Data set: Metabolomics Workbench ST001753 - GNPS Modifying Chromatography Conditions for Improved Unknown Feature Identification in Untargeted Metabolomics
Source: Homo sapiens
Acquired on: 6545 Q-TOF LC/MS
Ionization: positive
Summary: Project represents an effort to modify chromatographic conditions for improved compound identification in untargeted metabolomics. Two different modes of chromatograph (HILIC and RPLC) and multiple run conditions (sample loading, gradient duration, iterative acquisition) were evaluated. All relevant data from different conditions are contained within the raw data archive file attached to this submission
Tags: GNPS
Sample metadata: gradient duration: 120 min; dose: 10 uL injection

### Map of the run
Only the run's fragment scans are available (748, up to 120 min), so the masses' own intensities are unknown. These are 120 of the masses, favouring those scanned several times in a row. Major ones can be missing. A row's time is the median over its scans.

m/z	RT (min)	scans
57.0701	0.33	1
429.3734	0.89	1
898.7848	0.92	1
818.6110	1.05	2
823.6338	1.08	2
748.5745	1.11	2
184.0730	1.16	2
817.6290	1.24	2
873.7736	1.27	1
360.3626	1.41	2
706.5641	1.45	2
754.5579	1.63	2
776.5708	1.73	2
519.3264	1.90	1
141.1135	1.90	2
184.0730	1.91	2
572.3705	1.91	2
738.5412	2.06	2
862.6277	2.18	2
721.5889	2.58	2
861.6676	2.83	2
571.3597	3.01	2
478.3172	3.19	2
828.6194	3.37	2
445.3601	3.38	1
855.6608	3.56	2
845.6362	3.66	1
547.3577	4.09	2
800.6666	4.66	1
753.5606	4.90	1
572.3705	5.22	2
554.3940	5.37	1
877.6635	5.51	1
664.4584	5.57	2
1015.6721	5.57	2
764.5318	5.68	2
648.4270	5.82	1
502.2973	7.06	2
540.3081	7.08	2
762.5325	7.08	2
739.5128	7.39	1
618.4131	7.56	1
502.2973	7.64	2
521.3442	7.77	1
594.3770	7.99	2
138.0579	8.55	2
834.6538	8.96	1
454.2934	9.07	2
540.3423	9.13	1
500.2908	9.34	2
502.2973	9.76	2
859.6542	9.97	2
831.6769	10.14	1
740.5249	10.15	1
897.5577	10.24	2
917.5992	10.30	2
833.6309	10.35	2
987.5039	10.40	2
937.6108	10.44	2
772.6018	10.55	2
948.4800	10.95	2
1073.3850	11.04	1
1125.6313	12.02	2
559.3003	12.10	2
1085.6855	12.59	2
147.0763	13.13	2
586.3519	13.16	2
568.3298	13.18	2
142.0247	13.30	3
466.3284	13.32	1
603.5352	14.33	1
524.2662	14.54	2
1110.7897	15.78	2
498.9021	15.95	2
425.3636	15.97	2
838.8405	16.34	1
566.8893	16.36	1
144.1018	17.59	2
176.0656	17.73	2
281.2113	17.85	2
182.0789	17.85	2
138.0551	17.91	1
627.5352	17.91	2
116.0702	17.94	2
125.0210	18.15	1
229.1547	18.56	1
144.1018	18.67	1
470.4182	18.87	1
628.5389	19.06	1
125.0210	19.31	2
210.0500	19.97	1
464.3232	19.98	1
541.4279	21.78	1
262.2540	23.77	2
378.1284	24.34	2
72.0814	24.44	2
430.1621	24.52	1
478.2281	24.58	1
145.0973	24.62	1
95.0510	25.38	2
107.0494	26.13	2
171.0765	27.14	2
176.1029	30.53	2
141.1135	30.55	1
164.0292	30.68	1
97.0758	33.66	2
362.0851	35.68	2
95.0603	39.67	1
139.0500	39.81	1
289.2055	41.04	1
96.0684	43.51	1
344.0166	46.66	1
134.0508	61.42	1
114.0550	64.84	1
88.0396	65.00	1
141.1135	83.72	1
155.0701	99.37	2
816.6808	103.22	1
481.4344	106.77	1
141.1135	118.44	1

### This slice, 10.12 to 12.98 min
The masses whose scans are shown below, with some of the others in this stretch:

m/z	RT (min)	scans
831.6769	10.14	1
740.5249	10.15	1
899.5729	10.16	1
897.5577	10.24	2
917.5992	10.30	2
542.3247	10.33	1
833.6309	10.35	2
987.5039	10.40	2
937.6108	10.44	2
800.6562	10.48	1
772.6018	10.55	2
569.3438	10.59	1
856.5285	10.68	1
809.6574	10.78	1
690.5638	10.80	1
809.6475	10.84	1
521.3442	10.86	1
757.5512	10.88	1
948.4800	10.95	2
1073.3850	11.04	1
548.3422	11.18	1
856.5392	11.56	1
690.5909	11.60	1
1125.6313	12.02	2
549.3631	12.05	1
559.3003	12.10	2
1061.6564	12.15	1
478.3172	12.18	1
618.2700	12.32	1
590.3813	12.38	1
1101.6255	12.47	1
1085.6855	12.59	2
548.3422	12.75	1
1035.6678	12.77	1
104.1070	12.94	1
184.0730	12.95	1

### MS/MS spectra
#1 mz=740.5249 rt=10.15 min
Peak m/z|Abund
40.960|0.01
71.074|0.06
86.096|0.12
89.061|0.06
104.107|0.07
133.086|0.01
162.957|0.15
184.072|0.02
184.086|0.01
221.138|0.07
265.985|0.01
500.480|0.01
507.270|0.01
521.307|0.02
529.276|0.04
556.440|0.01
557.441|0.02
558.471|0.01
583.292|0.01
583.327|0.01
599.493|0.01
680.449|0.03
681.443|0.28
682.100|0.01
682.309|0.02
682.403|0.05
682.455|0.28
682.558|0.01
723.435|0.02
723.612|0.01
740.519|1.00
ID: Fragments with one fitting formula: 104.107 C5H14NO+, 89.061 C4H9O2+, 86.096 C5H12N+. Often a marker: 104.107 (choline), 89.061 (polyethylene glycol unit); isomers are possible.

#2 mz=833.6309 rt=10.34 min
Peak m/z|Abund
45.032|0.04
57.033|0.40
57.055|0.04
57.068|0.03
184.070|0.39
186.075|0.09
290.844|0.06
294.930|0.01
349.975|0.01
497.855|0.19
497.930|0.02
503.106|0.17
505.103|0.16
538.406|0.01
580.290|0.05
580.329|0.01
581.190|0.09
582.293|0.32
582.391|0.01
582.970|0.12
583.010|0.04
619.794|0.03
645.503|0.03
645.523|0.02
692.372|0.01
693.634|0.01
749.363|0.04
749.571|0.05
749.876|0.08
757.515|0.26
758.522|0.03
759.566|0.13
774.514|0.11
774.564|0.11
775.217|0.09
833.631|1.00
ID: Neutral losses: C3H9N to 774.564. Fragments with one fitting formula: 57.068 C4H9+, 57.033 C3H5O+, 45.032 C2H5O+.

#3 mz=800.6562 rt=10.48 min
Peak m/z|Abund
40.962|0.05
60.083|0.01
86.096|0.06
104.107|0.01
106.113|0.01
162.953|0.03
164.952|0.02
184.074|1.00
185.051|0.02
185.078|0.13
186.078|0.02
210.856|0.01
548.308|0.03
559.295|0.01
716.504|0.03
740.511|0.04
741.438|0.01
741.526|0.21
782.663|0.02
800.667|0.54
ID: [M+H]+ of PC O-38:2, C46H90NO7P (rule-based lipid annotation).
Peaks:
86.096 = C5H12N+
184.074 = C5H15NO4P+

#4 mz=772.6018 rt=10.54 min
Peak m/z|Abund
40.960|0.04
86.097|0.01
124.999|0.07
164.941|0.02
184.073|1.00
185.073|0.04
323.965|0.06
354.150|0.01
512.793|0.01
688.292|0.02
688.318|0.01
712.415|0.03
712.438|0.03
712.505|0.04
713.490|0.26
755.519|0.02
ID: Best ion formula, uncertain: C43H84N2O7P+. The selected precursor is its M+1 isotope peak. (p = 0.57)

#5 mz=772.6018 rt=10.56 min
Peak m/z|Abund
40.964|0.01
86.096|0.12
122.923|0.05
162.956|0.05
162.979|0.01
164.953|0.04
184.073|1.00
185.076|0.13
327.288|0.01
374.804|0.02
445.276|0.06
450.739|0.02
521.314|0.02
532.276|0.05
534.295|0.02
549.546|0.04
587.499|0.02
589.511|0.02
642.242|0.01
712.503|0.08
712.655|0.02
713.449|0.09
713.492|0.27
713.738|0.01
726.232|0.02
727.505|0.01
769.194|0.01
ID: Best ion formula, uncertain: C43H84N2O7P+. The selected precursor is its M+1 isotope peak. (p = 0.69)

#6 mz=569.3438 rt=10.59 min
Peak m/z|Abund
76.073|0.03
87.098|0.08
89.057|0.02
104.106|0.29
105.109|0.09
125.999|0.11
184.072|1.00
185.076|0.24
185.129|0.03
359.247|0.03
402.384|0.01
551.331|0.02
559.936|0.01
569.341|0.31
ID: Probably LPC 22:6, C30H50NO7P, as [M+H]+. The selected precursor is its M+1 isotope peak. (p = 0.79)

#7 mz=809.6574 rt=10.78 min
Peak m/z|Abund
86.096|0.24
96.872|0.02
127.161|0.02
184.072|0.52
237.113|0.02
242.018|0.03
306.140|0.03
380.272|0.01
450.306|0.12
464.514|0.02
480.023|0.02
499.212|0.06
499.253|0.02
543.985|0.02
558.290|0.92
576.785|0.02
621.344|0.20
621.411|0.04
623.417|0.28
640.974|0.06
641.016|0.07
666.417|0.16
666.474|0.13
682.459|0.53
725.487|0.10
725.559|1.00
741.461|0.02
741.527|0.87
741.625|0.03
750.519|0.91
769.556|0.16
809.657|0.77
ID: Best ion formula, uncertain: C47H90N2O6P+. This scan alone may not settle the call.

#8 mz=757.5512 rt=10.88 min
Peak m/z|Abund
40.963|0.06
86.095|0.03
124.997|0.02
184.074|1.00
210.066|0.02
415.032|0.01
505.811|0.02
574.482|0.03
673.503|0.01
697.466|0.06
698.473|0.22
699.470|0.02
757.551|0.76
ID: Best ion formula, uncertain: C41H78N2O8P+. (p = 0.72). Likely class: Glycerophospholipids.
Peaks:
184.074 = C5H15NO4P+
698.473 = C38H69NO8P+ (loss of C3H9N)
757.551 = C41H78N2O8P+ precursor

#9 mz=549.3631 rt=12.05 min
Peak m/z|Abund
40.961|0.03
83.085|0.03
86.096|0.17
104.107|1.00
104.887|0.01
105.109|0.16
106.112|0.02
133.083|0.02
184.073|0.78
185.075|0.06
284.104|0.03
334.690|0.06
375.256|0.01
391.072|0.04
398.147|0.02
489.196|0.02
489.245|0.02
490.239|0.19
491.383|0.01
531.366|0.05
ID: Fragments with one fitting formula: 104.107 C5H14NO+, 86.096 C5H12N+. Often a marker: 104.107 (choline); isomers are possible.

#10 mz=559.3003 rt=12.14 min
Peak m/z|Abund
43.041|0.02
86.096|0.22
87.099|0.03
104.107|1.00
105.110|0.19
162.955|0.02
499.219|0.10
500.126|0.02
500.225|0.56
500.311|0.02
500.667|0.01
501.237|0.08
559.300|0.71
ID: Neutral losses: C3H9N to 500.225. Fragments with one fitting formula: 104.107 C5H14NO+, 86.096 C5H12N+. Often a marker: 104.107 (choline); isomers are possible.

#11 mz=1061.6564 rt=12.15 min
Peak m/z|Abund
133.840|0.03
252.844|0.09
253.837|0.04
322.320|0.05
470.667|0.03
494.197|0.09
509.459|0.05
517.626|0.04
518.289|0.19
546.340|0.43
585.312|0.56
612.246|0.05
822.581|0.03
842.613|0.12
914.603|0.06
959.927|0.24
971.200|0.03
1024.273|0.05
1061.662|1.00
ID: Composition C52H100N2NaO14P2+; not identified further. This ion alone may not settle the call.

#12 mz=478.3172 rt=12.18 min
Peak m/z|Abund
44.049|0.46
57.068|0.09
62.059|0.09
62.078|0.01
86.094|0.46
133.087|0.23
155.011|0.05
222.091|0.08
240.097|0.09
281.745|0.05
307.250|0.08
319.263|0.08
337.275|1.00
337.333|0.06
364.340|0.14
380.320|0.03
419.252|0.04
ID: Fragments with one fitting formula: 62.059 C2H8NO+, 44.049 C2H6N+.

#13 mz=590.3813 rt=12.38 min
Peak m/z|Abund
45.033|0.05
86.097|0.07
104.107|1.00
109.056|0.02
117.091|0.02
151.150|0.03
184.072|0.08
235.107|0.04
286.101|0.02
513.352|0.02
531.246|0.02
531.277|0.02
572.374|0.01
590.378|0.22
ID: Probably PC 22:2, C30H56NO8P, as [M+H]+. (p = 0.84).
Peaks:
45.033 = C2H5O+
86.097 = C5H12N+
104.107 = C5H14NO+
184.072 = C5H15NO4P+
235.107 = C10H20O4P+
590.378 = C30H57NO8P+ precursor

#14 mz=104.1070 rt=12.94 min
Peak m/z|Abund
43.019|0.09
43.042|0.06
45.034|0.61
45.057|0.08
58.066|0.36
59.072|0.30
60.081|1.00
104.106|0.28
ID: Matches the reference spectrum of Choline. Formula C5H14NO, ion [M]+, structure C[N+](C)(C)CCO. Class: Organic nitrogen compounds / Organonitrogen compounds.
Peaks:
45.034 = C2H5O+ (loss of C3H9N)
58.066 = C3H8N+ dimethyliminium
60.081 = C3H10N+ protonated trimethylamine
104.106 = C5H14NO+ precursor

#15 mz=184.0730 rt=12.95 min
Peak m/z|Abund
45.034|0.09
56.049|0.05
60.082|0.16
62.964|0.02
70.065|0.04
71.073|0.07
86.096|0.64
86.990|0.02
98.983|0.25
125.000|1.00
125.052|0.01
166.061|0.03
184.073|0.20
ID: Composition C5H15NO4P+; not identified further. (p = 1.00).
Peaks:
45.034 = C2H5O+
56.049 = C3H6N+
60.082 = C3H10N+
70.065 = C4H8N+
86.096 = C5H12N+ (loss of H3PO4)
98.983 = H4O4P+ (loss of C5H11N)
125.000 = C2H6O4P+ (loss of C3H9N)
184.073 = C5H15NO4P+ precursor

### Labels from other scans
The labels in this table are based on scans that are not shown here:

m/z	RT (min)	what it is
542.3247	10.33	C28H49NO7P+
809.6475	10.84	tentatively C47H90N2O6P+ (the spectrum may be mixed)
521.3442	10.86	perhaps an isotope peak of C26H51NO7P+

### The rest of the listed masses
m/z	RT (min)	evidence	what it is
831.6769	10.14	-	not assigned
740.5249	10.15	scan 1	not assigned
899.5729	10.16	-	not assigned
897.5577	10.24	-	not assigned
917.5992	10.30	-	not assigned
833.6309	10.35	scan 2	not assigned
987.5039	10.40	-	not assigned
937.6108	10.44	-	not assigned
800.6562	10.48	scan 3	PC O-38:2, C46H90NO7P [M+H]+
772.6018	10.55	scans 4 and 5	perhaps an isotope peak of C43H84N2O7P+
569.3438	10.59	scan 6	perhaps an isotope peak of C30H51NO7P+
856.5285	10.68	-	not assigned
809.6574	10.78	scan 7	tentatively C47H90N2O6P+
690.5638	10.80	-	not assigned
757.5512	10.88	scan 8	tentatively C41H78N2O8P+
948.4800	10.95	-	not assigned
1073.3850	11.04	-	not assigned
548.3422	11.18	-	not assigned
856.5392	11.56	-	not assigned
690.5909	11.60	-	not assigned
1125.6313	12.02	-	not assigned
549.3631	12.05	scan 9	not assigned
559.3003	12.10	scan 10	not assigned
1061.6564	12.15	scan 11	probably C52H100N2NaO14P2+
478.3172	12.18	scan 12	not assigned
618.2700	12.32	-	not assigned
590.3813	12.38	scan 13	likely PC 22:2, C30H56NO8P [M+H]+
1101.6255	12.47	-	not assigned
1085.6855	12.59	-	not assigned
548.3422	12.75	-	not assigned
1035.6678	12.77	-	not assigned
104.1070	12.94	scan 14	putatively Choline, C5H14NO [M]+
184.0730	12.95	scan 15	C5H15NO4P+